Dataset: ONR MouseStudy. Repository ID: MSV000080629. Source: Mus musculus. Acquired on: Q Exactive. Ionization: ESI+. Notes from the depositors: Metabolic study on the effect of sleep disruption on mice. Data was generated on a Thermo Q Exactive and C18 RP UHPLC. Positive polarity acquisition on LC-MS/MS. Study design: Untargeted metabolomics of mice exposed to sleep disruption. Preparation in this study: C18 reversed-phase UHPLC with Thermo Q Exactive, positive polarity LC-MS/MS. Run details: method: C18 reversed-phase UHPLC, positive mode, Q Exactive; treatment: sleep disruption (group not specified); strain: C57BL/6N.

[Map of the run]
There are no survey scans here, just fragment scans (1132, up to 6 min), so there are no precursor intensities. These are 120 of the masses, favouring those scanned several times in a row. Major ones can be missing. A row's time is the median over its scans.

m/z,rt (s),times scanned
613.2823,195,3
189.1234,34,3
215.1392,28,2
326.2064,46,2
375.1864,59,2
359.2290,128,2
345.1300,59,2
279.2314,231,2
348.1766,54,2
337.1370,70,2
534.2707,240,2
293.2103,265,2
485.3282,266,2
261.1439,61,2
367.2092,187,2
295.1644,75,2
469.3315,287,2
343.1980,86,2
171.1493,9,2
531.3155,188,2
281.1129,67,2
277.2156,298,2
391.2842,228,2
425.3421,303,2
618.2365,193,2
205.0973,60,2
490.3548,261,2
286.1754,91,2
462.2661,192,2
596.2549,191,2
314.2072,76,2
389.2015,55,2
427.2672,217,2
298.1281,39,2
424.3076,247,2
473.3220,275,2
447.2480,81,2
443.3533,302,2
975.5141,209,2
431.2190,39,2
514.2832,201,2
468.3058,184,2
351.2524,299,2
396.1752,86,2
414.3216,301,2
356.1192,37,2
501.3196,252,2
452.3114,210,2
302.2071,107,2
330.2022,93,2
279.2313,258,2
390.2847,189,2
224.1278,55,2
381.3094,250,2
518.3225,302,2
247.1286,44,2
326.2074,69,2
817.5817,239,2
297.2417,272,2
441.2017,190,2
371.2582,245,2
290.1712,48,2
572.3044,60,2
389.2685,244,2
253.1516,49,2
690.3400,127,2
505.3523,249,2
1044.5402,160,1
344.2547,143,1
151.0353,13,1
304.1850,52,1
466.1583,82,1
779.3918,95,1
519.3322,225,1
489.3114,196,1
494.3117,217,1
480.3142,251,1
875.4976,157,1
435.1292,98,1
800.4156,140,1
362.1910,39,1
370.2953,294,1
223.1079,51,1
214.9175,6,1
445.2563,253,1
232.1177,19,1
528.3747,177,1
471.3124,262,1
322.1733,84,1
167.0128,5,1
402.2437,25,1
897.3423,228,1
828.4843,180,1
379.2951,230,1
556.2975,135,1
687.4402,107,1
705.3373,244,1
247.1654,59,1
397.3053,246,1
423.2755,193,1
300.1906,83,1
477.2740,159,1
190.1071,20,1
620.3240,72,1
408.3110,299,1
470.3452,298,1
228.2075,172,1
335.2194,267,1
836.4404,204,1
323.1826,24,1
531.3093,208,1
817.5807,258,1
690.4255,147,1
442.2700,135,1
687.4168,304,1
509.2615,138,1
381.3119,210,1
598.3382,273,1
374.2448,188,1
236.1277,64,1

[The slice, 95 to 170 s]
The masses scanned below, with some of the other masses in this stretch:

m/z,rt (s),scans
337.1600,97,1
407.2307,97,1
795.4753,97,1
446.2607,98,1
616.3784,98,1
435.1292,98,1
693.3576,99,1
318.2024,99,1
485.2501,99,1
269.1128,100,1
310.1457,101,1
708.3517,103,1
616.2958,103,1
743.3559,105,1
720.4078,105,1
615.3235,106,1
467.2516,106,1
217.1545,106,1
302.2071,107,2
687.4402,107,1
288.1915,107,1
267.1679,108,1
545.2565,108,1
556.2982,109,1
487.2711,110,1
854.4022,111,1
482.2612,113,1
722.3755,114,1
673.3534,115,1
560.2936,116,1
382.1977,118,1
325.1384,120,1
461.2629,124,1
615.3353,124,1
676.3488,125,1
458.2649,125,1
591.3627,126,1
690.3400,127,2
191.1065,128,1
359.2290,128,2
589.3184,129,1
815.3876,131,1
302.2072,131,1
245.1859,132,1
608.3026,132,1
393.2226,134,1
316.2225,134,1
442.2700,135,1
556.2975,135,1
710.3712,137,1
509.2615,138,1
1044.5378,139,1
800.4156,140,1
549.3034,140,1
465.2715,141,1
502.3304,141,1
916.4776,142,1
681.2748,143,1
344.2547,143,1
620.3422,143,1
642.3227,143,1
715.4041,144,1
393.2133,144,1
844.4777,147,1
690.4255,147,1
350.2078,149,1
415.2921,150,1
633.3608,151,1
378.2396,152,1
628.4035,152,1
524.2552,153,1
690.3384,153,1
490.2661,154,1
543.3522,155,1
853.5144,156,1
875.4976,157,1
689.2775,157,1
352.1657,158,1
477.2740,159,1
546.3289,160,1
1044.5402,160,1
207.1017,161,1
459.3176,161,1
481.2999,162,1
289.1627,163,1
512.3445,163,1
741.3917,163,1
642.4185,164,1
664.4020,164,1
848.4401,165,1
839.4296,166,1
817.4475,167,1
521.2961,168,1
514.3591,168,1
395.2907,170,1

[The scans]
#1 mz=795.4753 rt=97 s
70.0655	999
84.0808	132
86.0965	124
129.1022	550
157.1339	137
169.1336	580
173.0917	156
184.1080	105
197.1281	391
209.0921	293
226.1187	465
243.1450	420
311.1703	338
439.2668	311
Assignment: Ion C36H63N10O10+, likely [M+H]+ of C36H62N10O10; structure open. Likely class: Polypeptides.
Peaks: 70.0655 C4H8N+; 84.0808 C5H10N+; 86.0965 C5H12N+; 129.1022 C6H13N2O+; 157.1339 C8H17N2O+; 169.1336 C9H17N2O+; 173.0917 C7H13N2O3+; 184.1080 C8H14N3O2+; 197.1281 C10H17N2O2+; 209.0921 C10H13N2O3+; 226.1187 C10H16N3O3+; 243.1450 C10H19N4O3+

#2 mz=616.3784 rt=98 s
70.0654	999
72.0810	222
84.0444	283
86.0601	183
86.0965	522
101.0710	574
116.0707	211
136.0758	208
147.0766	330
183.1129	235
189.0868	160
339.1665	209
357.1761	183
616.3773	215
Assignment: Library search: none. Formula: undetermined. Low-mass fragments fit 147.0766 C5H11N2O3+, 136.0758 C8H10NO+, 116.0707 C5H10NO2+, 101.0710 C4H9N2O+, 86.0965 C5H12N+, 86.0601 C4H8NO+, 84.0444 C4H6NO+, 72.0810 C4H10N+, 70.0654 C4H8N+. Commonly read as 136.0758 (tyrosine immonium), 86.0965 (leucine or isoleucine immonium), 84.0444 (glutamate or glutamine fragment), though other structures fit.

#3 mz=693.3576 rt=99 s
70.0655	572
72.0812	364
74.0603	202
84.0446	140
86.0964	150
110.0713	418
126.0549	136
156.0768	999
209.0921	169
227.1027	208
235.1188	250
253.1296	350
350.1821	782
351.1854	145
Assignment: Ion C31H49N8O10+, likely [M+H]+ of C31H48N8O10; structure open.
Candidates for C31H48N8O10 [M+H]+, with the chance of each: CC(=O)NC(C(=O)NC(C(=O)NC(C(=O)N1CCCC1C(=O)N1CCCC1C(=O)NC(Cc1cnc[nH]1)C(=O)O)C(C)C)C(C)O)C(C)O (in silico): 0.19; something else: 0.81
Peaks: 70.0655 C4H8N+; 72.0812 C4H10N+; 74.0603 C3H8NO+; 84.0446 C4H6NO+; 86.0964 C5H12N+; 110.0713 C5H8N3+; 126.0549 C6H8NO2+; 156.0768 C6H10N3O2+; 209.0921 C10H13N2O3+; 227.1027 C10H15N2O4+; 235.1188 C11H15N4O2+; 253.1296 C11H17N4O3+

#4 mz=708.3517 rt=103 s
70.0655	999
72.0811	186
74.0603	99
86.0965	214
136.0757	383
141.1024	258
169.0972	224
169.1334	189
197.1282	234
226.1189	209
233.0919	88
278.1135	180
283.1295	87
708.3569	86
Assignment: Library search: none. Formula: undetermined. Low-mass fragments fit 169.0972 C8H13N2O2+, 141.1024 C7H13N2O+, 136.0757 C8H10NO+, 86.0965 C5H12N+, 74.0603 C3H8NO+, 72.0811 C4H10N+, 70.0655 C4H8N+. Commonly read as 136.0757 (tyrosine immonium), 86.0965 (leucine or isoleucine immonium), 70.0655 (proline immonium), though other structures fit.

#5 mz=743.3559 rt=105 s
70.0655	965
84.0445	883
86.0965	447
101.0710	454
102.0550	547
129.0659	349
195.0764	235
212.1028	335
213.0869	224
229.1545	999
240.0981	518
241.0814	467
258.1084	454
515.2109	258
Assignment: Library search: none. Formula: undetermined. Low-mass fragments fit 129.0659 C5H9N2O2+, 102.0550 C4H8NO2+, 101.0710 C4H9N2O+, 86.0965 C5H12N+, 84.0445 C4H6NO+, 70.0655 C4H8N+. Commonly read as 86.0965 (leucine or isoleucine immonium), 84.0445 (glutamate or glutamine fragment), 70.0655 (proline immonium), though other structures fit.

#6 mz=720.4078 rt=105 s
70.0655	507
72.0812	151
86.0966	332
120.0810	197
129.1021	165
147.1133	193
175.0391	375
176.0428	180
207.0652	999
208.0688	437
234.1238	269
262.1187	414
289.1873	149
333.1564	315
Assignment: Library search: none. Formula: undetermined. Low-mass fragments fit 147.1133 C6H15N2O2+, 129.1021 C6H13N2O+, 120.0810 C8H10N+, 86.0966 C5H12N+, 72.0812 C4H10N+, 70.0655 C4H8N+. Commonly read as 120.0810 (phenylalanine immonium), 86.0966 (leucine or isoleucine immonium), 70.0655 (proline immonium), though other structures fit.

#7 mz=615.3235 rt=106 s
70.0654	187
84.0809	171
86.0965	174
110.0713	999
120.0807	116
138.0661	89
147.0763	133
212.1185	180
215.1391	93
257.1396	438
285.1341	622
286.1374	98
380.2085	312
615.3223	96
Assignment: Ion C29H43N8O7+, likely [M+H]+ of C29H42N8O7; structure open.
Peaks: 70.0654 C4H8N+; 84.0809 C5H10N+; 86.0965 C5H12N+; 110.0713 C5H8N3+; 120.0807 C8H10N+; 138.0661 C6H8N3O+; 147.0763 C5H11N2O3+; 212.1185 C13H14N3+; 215.1391 C10H19N2O3+; 257.1396 C14H17N4O+; 615.3223 C29H43N8O7+ (precursor)

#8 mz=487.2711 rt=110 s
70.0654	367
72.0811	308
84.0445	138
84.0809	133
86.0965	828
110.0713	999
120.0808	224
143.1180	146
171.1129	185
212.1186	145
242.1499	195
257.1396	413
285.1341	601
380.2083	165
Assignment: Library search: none. Formula: undetermined. Low-mass fragments fit 171.1129 C8H15N2O2+, 143.1180 C7H15N2O+, 120.0808 C8H10N+, 110.0713 C5H8N3+, 86.0965 C5H12N+, 84.0809 C5H10N+, 84.0445 C4H6NO+, 72.0811 C4H10N+, 70.0654 C4H8N+. Commonly read as 120.0808 (phenylalanine immonium), 110.0713 (histidine immonium), 86.0965 (leucine or isoleucine immonium), though other structures fit.

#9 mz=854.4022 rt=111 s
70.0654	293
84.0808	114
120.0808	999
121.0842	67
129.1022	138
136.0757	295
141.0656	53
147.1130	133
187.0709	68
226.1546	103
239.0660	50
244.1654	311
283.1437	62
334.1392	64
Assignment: Best ion formula, uncertain: C38H64NO20+. This ion alone may not settle the call.
Peaks: 70.0654 C4H8N+; 84.0808 C5H10N+; 120.0808 C8H10N+; 136.0757 C8H10NO+

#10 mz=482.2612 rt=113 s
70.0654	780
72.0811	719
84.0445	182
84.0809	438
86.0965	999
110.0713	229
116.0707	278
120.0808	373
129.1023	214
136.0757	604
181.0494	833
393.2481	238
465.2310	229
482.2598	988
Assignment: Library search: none. Candidate ion formulas, none certain: C22H36N5O7+, score 0.49. Low-mass fragments fit 136.0757 C8H10NO+, 129.1023 C6H13N2O+, 120.0808 C8H10N+, 116.0707 C5H10NO2+, 110.0713 C5H8N3+, 86.0965 C5H12N+, 84.0809 C5H10N+, 84.0445 C4H6NO+, 72.0811 C4H10N+, 70.0654 C4H8N+. Commonly read as 136.0757 (tyrosine immonium), 120.0808 (phenylalanine immonium), 110.0713 (histidine immonium), though other structures fit.

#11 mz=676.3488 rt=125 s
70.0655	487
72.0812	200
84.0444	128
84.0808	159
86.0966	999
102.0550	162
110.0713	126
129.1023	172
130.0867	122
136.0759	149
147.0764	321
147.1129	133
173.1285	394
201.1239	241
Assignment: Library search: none. Formula: undetermined. Low-mass fragments fit 173.1285 C8H17N2O2+, 147.1129 C6H15N2O2+, 147.0764 C5H11N2O3+, 136.0759 C8H10NO+, 130.0867 C6H12NO2+, 129.1023 C6H13N2O+, 110.0713 C5H8N3+, 102.0550 C4H8NO2+, 86.0966 C5H12N+, 84.0808 C5H10N+, 84.0444 C4H6NO+, 72.0812 C4H10N+, 70.0655 C4H8N+. Commonly read as 86.0966 (leucine or isoleucine immonium), 84.0808 (lysine or pipecolate immonium), 70.0655 (proline immonium), though other structures fit.

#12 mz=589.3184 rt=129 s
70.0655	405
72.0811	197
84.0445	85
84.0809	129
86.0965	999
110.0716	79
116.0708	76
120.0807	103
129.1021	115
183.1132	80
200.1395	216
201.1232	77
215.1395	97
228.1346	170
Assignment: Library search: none. Candidate ion formulas, none certain: C25H45N6O10+, score 0.23. Low-mass fragments fit 129.1021 C6H13N2O+, 120.0807 C8H10N+, 116.0708 C5H10NO2+, 86.0965 C5H12N+, 84.0809 C5H10N+, 84.0445 C4H6NO+, 72.0811 C4H10N+, 70.0655 C4H8N+. Commonly read as 86.0965 (leucine or isoleucine immonium), 70.0655 (proline immonium), though other structures fit.

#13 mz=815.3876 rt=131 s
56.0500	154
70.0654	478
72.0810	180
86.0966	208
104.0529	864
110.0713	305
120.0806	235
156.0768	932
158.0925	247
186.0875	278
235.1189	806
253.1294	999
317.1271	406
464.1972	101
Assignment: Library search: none. Formula: undetermined. Low-mass fragments fit 158.0925 C6H12N3O2+, 156.0768 C6H10N3O2+, 120.0806 C8H10N+, 110.0713 C5H8N3+, 86.0966 C5H12N+, 72.0810 C4H10N+, 70.0654 C4H8N+, 56.0500 C3H6N+. Commonly read as 120.0806 (phenylalanine immonium), 110.0713 (histidine immonium), 86.0966 (leucine or isoleucine immonium), though other structures fit.

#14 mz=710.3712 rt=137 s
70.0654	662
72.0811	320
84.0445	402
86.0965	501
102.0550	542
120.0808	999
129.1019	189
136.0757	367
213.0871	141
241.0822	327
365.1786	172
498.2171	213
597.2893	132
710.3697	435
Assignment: Best ion formula, uncertain: C30H53N7NaO11+. This ion alone may not settle the call.
Peaks: 70.0654 C4H8N+; 72.0811 C4H10N+; 84.0445 C4H6NO+; 86.0965 C5H12N+; 102.0550 C4H8NO2+; 120.0808 C8H10N+; 129.1019 C6H13N2O+; 136.0757 C8H10NO+; 213.0871 C9H13N2O4+; 710.3697 C30H53N7NaO11+ (precursor)

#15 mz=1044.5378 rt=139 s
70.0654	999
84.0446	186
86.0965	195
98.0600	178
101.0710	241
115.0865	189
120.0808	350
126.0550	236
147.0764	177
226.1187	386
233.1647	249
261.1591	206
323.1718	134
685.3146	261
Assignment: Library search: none. Formula: undetermined. Low-mass fragments fit 147.0764 C5H11N2O3+, 126.0550 C6H8NO2+, 120.0808 C8H10N+, 115.0865 C5H11N2O+, 101.0710 C4H9N2O+, 98.0600 C5H8NO+, 86.0965 C5H12N+, 84.0446 C4H6NO+, 70.0654 C4H8N+. Commonly read as 120.0808 (phenylalanine immonium), 86.0965 (leucine or isoleucine immonium), 84.0446 (glutamate or glutamine fragment), though other structures fit.

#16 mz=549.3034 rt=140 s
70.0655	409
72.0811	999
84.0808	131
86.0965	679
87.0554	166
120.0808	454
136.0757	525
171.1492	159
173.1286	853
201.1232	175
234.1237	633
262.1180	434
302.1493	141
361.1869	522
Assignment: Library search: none. Candidate ion formulas, none certain: C26H41N6O7+, score 0.11. Low-mass fragments fit 173.1286 C8H17N2O2+, 171.1492 C9H19N2O+, 136.0757 C8H10NO+, 120.0808 C8H10N+, 87.0554 C3H7N2O+, 86.0965 C5H12N+, 84.0808 C5H10N+, 72.0811 C4H10N+, 70.0655 C4H8N+. Commonly read as 136.0757 (tyrosine immonium), 120.0808 (phenylalanine immonium), 86.0965 (leucine or isoleucine immonium), though other structures fit.

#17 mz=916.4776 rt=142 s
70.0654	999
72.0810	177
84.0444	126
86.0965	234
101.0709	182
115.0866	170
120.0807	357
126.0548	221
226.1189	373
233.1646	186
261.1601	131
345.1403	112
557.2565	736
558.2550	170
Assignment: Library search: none. Formula: undetermined. Low-mass fragments fit 126.0548 C6H8NO2+, 120.0807 C8H10N+, 115.0866 C5H11N2O+, 101.0709 C4H9N2O+, 86.0965 C5H12N+, 84.0444 C4H6NO+, 72.0810 C4H10N+, 70.0654 C4H8N+. Commonly read as 120.0807 (phenylalanine immonium), 86.0965 (leucine or isoleucine immonium), 70.0654 (proline immonium), though other structures fit.

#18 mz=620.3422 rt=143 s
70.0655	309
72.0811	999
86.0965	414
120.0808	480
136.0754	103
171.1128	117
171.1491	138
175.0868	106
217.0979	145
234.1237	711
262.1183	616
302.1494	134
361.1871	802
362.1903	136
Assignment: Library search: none. Formula: undetermined. Low-mass fragments fit 171.1491 C9H19N2O+, 171.1128 C8H15N2O2+, 120.0808 C8H10N+, 86.0965 C5H12N+, 72.0811 C4H10N+, 70.0655 C4H8N+. Commonly read as 120.0808 (phenylalanine immonium), 86.0965 (leucine or isoleucine immonium), 70.0655 (proline immonium), though other structures fit.

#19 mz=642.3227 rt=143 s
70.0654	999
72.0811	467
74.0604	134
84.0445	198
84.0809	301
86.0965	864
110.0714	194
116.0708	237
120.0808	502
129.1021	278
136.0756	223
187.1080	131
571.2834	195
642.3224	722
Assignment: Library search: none. Formula: undetermined. Low-mass fragments fit 136.0756 C8H10NO+, 129.1021 C6H13N2O+, 120.0808 C8H10N+, 116.0708 C5H10NO2+, 110.0714 C5H8N3+, 86.0965 C5H12N+, 84.0809 C5H10N+, 84.0445 C4H6NO+, 74.0604 C3H8NO+, 72.0811 C4H10N+, 70.0654 C4H8N+. Commonly read as 136.0756 (tyrosine immonium), 120.0808 (phenylalanine immonium), 110.0714 (histidine immonium), though other structures fit.

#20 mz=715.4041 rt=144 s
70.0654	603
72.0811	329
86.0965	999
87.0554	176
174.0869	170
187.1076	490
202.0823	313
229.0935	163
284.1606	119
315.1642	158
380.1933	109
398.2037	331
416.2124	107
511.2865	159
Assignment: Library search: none. Formula: undetermined. Low-mass fragments fit 174.0869 C6H12N3O3+, 87.0554 C3H7N2O+, 86.0965 C5H12N+, 72.0811 C4H10N+, 70.0654 C4H8N+. Commonly read as 70.0654 (proline immonium), though other structures fit.

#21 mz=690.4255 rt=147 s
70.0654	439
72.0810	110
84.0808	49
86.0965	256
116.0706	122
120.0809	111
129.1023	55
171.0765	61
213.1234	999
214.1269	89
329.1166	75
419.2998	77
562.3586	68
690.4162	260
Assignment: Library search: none. Formula: undetermined. Low-mass fragments fit 171.0765 C7H11N2O3+, 129.1023 C6H13N2O+, 120.0809 C8H10N+, 116.0706 C5H10NO2+, 86.0965 C5H12N+, 72.0810 C4H10N+, 70.0654 C4H8N+. Commonly read as 86.0965 (leucine or isoleucine immonium), 70.0654 (proline immonium), though other structures fit.

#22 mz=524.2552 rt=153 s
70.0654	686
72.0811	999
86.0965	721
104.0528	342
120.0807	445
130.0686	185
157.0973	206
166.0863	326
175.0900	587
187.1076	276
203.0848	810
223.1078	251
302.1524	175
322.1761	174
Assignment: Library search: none. Formula: undetermined. Low-mass fragments fit 157.0973 C7H13N2O2+, 120.0807 C8H10N+, 86.0965 C5H12N+, 72.0811 C4H10N+, 70.0654 C4H8N+. Commonly read as 120.0807 (phenylalanine immonium), 86.0965 (leucine or isoleucine immonium), 70.0654 (proline immonium), though other structures fit.

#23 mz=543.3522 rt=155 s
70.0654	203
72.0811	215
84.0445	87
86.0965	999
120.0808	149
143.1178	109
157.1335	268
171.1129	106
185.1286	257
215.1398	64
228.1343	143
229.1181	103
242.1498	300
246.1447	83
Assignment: Ion C25H47N6O7+, likely [M+H]+ of C25H46N6O7; structure open.
Peaks: 70.0654 C4H8N+; 72.0811 C4H10N+; 84.0445 C4H6NO+; 86.0965 C5H12N+; 120.0808 C8H10N+; 143.1178 C7H15N2O+; 157.1335 C8H17N2O+; 171.1129 C8H15N2O2+; 185.1286 C9H17N2O2+; 215.1398 C10H19N2O3+; 228.1343 C10H18N3O3+; 229.1181 C10H17N2O4+; 242.1498 C11H20N3O3+; 246.1447 C10H20N3O4+

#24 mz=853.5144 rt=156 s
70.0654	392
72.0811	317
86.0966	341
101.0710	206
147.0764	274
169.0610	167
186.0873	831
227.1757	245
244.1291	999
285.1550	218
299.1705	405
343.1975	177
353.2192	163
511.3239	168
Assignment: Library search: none. Formula: undetermined. Low-mass fragments fit 169.0610 C7H9N2O3+, 147.0764 C5H11N2O3+, 101.0710 C4H9N2O+, 86.0966 C5H12N+, 72.0811 C4H10N+, 70.0654 C4H8N+. Commonly read as 86.0966 (leucine or isoleucine immonium), 70.0654 (proline immonium), though other structures fit.

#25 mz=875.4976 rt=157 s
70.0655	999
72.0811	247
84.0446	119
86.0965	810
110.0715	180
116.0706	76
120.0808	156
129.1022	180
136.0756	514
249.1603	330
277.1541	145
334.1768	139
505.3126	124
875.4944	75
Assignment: Ion C41H67N10O11+, likely [M+H]+ of C41H66N10O11; structure open.
Peaks: 70.0655 C4H8N+; 72.0811 C4H10N+; 84.0446 C4H6NO+; 86.0965 C5H12N+; 110.0715 C5H8N3+; 116.0706 C5H10NO2+; 120.0808 C8H10N+; 129.1022 C6H13N2O+; 136.0756 C8H10NO+; 249.1603 C14H21N2O2+; 277.1541 C15H21N2O3+; 875.4944 C41H67N10O11+ (precursor)

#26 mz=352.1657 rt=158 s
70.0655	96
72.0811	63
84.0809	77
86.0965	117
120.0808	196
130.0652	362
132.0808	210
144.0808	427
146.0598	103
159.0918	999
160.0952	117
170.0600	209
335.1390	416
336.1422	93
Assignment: C20H21N3O3, [M+H]+: Trp-Phe or an isomer (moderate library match). NC(Cc1c[nH]c2ccccc12)C(=O)NC(Cc1ccccc1)C(=O)O.
Peaks: 120.0808 C8H10N+; 130.0652 C9H8N+; 132.0808 C9H10N+; 144.0808 C10H10N+; 146.0598 C9H8NO+; 159.0918 C10H11N2+; 170.0600 C11H8NO+; 335.1390 C20H19N2O3+

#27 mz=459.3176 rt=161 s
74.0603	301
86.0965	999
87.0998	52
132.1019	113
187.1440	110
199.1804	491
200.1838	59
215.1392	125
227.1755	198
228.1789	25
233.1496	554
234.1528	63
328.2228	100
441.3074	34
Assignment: Ion C22H43N4O6+, likely [M+H]+ of C22H42N4O6; structure open. Likely class: Polypeptides.
Peaks: 74.0603 C3H8NO+; 86.0965 C5H12N+; 132.1019 C6H14NO2+; 187.1440 C9H19N2O2+; 199.1804 C11H23N2O+; 215.1392 C10H19N2O3+; 227.1755 C12H23N2O2+; 233.1496 C10H21N2O4+; 328.2228 C16H30N3O4+

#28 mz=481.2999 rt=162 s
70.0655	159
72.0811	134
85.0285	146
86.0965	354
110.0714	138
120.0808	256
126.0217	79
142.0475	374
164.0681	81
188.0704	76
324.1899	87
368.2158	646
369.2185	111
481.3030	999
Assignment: Elutes with scan 27, and the two masses fit one molecule, C22H42N4O6, as [M+H]+ there and [M+Na]+ here. Without that clue: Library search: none. Formula: undetermined. Low-mass fragments fit 120.0808 C8H10N+, 110.0714 C5H8N3+, 86.0965 C5H12N+, 85.0285 C4H5O2+, 72.0811 C4H10N+, 70.0655 C4H8N+. Commonly read as 120.0808 (phenylalanine immonium), 110.0714 (histidine immonium), 86.0965 (leucine or isoleucine immonium), though other structures fit.

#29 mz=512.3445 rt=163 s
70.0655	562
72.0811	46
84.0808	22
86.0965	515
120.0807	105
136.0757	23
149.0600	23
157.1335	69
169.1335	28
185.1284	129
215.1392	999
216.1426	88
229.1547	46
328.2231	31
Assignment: Ion C25H46N5O6+, likely [M+H]+ of C25H45N5O6; structure open. Likely class: Polypeptides.
Peaks: 70.0655 C4H8N+; 72.0811 C4H10N+; 86.0965 C5H12N+; 120.0807 C8H10N+; 157.1335 C8H17N2O+; 185.1284 C9H17N2O2+; 215.1392 C10H19N2O3+; 229.1547 C11H21N2O3+

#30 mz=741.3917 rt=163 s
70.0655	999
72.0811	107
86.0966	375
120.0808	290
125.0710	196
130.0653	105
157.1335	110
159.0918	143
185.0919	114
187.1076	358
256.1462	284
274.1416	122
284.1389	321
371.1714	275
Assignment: Ion C36H53N8O9+, likely [M+H]+ of C36H52N8O9; structure open. Likely class: Polypeptides.
Peaks: 70.0655 C4H8N+; 72.0811 C4H10N+; 86.0966 C5H12N+; 120.0808 C8H10N+; 125.0710 C6H9N2O+; 130.0653 C9H8N+; 157.1335 C8H17N2O+; 159.0918 C10H11N2+; 185.0919 C8H13N2O3+; 187.1076 C8H15N2O3+; 256.1462 C17H20O2+•; 274.1416 C12H16N7O+; 284.1389 C16H18N3O2+

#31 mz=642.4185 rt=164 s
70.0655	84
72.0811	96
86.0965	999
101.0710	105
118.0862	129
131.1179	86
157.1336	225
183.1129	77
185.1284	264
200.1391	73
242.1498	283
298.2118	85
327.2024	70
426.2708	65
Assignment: Ion C30H56N7O8+, likely [M+H]+ of C30H55N7O8; structure open.
Peaks: 70.0655 C4H8N+; 72.0811 C4H10N+; 86.0965 C5H12N+; 101.0710 C4H9N2O+; 118.0862 C5H12NO2+; 131.1179 C6H15N2O+; 157.1336 C8H17N2O+; 183.1129 C9H15N2O2+; 185.1284 C9H17N2O2+; 200.1391 C9H18N3O2+; 242.1498 C11H20N3O3+; 298.2118 C15H28N3O3+; 426.2708 C20H36N5O5+

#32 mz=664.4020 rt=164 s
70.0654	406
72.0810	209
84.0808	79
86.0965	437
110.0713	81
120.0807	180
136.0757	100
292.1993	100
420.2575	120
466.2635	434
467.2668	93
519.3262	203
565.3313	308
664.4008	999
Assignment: Comes out with scan 31, and the two masses fit one molecule, C30H55N7O8, as [M+H]+ there and [M+Na]+ here. That would make the ion C30H55N7NaO8+.
Peaks: 70.0654 C4H8N+; 72.0810 C4H10N+; 84.0808 C5H10N+; 86.0965 C5H12N+; 110.0713 C5H8N3+; 120.0807 C8H10N+; 136.0757 C8H10NO+; 292.1993 C14H27N3NaO2+; 519.3262 C24H44N6NaO5+; 565.3313 C25H46N6NaO7+; 664.4008 C30H55N7NaO8+ (precursor)

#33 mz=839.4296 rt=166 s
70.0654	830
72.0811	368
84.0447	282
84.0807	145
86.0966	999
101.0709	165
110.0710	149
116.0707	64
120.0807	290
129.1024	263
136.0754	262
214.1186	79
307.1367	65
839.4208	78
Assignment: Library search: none. Formula: undetermined. Low-mass fragments fit 129.1024 C6H13N2O+, 120.0807 C8H10N+, 116.0707 C5H10NO2+, 110.0710 C5H8N3+, 101.0709 C4H9N2O+, 86.0966 C5H12N+, 84.0807 C5H10N+, 84.0447 C4H6NO+, 72.0811 C4H10N+, 70.0654 C4H8N+. Commonly read as 120.0807 (phenylalanine immonium), 86.0966 (leucine or isoleucine immonium), 84.0447 (glutamate or glutamine fragment), though other structures fit.

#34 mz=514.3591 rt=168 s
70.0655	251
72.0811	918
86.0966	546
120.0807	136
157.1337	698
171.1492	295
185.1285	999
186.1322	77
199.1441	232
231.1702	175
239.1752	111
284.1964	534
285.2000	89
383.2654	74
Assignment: Ion C25H48N5O6+, likely [M+H]+ of C25H47N5O6; structure open.
Peaks: 70.0655 C4H8N+; 72.0811 C4H10N+; 86.0966 C5H12N+; 120.0807 C8H10N+; 157.1337 C8H17N2O+; 171.1492 C9H19N2O+; 185.1285 C9H17N2O2+; 199.1441 C10H19N2O2+; 231.1702 C11H23N2O3+; 239.1752 C13H23N2O2+; 284.1964 C14H26N3O3+; 383.2654 C19H35N4O4+

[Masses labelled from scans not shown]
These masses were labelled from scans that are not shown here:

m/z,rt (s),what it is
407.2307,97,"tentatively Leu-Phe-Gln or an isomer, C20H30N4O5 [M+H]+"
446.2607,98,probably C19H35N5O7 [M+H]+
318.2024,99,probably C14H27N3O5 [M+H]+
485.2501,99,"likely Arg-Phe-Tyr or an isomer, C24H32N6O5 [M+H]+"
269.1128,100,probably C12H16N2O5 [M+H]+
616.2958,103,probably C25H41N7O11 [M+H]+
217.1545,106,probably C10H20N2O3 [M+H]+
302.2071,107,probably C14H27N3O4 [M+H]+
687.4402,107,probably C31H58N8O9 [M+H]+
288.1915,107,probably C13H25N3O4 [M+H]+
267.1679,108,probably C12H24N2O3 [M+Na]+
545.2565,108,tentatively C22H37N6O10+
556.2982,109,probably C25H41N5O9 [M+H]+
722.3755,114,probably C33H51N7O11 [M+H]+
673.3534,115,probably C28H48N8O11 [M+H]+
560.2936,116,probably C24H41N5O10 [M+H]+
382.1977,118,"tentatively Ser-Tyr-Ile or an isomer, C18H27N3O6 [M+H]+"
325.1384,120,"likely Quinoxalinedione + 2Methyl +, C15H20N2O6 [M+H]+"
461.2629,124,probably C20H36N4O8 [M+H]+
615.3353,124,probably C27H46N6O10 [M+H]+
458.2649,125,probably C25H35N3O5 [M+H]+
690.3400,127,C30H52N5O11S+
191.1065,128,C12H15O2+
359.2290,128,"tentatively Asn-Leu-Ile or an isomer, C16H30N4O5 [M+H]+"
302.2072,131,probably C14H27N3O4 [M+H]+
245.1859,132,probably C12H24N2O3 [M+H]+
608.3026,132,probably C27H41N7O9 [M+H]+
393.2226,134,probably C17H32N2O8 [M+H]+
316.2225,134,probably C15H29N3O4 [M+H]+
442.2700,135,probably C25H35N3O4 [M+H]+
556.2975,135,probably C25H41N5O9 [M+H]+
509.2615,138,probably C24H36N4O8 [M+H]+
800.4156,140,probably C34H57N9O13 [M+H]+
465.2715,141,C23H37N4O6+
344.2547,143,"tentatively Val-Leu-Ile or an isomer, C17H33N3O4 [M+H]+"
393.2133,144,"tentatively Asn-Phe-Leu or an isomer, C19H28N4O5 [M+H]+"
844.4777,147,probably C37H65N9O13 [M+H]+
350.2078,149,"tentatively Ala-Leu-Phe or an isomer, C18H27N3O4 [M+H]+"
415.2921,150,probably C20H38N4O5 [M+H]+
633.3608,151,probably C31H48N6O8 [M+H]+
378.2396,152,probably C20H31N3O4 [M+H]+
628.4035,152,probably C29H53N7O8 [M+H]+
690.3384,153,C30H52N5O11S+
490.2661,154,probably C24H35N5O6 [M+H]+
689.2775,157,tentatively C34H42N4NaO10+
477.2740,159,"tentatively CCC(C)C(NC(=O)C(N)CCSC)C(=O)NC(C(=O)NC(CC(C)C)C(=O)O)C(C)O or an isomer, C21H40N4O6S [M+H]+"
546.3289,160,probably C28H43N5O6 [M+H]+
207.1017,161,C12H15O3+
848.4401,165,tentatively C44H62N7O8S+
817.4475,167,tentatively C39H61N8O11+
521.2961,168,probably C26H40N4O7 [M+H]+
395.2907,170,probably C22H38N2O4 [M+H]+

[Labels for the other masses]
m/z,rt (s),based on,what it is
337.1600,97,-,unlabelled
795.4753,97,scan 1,probably C36H62N10O10 [M+H]+
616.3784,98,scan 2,unlabelled
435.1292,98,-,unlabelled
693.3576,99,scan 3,probably C31H48N8O10 [M+H]+
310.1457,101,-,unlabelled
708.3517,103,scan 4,unlabelled
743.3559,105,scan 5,unlabelled
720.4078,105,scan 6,unlabelled
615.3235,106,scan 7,probably C29H42N8O7 [M+H]+
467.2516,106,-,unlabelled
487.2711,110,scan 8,unlabelled
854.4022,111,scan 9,tentatively C38H64NO20+
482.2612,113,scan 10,unlabelled
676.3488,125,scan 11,unlabelled
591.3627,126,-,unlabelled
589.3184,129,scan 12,unlabelled
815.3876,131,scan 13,unlabelled
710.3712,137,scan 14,tentatively C30H53N7NaO11+
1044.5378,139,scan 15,unlabelled
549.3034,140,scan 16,unlabelled
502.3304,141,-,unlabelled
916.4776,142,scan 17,unlabelled
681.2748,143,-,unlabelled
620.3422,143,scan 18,unlabelled
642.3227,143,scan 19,unlabelled
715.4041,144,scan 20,unlabelled
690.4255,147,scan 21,unlabelled
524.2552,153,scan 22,unlabelled
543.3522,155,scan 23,probably C25H46N6O7 [M+H]+
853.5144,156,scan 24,unlabelled
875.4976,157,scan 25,probably C41H66N10O11 [M+H]+
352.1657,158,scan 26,"tentatively Trp-Phe or an isomer, C20H21N3O3 [M+H]+"
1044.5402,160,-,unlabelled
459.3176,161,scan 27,probably C22H42N4O6 [M+H]+
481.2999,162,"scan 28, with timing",probably [M+Na]+ of the molecule that gives 459.3176 (C22H42N4O6)
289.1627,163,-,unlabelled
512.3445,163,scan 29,probably C25H45N5O6 [M+H]+
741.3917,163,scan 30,probably C36H52N8O9 [M+H]+
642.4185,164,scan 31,probably C30H55N7O8 [M+H]+
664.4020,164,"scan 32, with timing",probably [M+Na]+ of the molecule that gives 642.4185 (C30H55N7O8)
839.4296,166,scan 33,unlabelled
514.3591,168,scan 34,probably C25H47N5O6 [M+H]+

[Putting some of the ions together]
- At 161 s, 2 masses probably come from one molecule, C22H42N4O6: 459.3176 [M+H]+ and 481.2999 [M+Na]+.
- At 164 s, 2 masses probably come from one molecule, C30H55N7O8: 642.4185 [M+H]+ and 664.4020 [M+Na]+.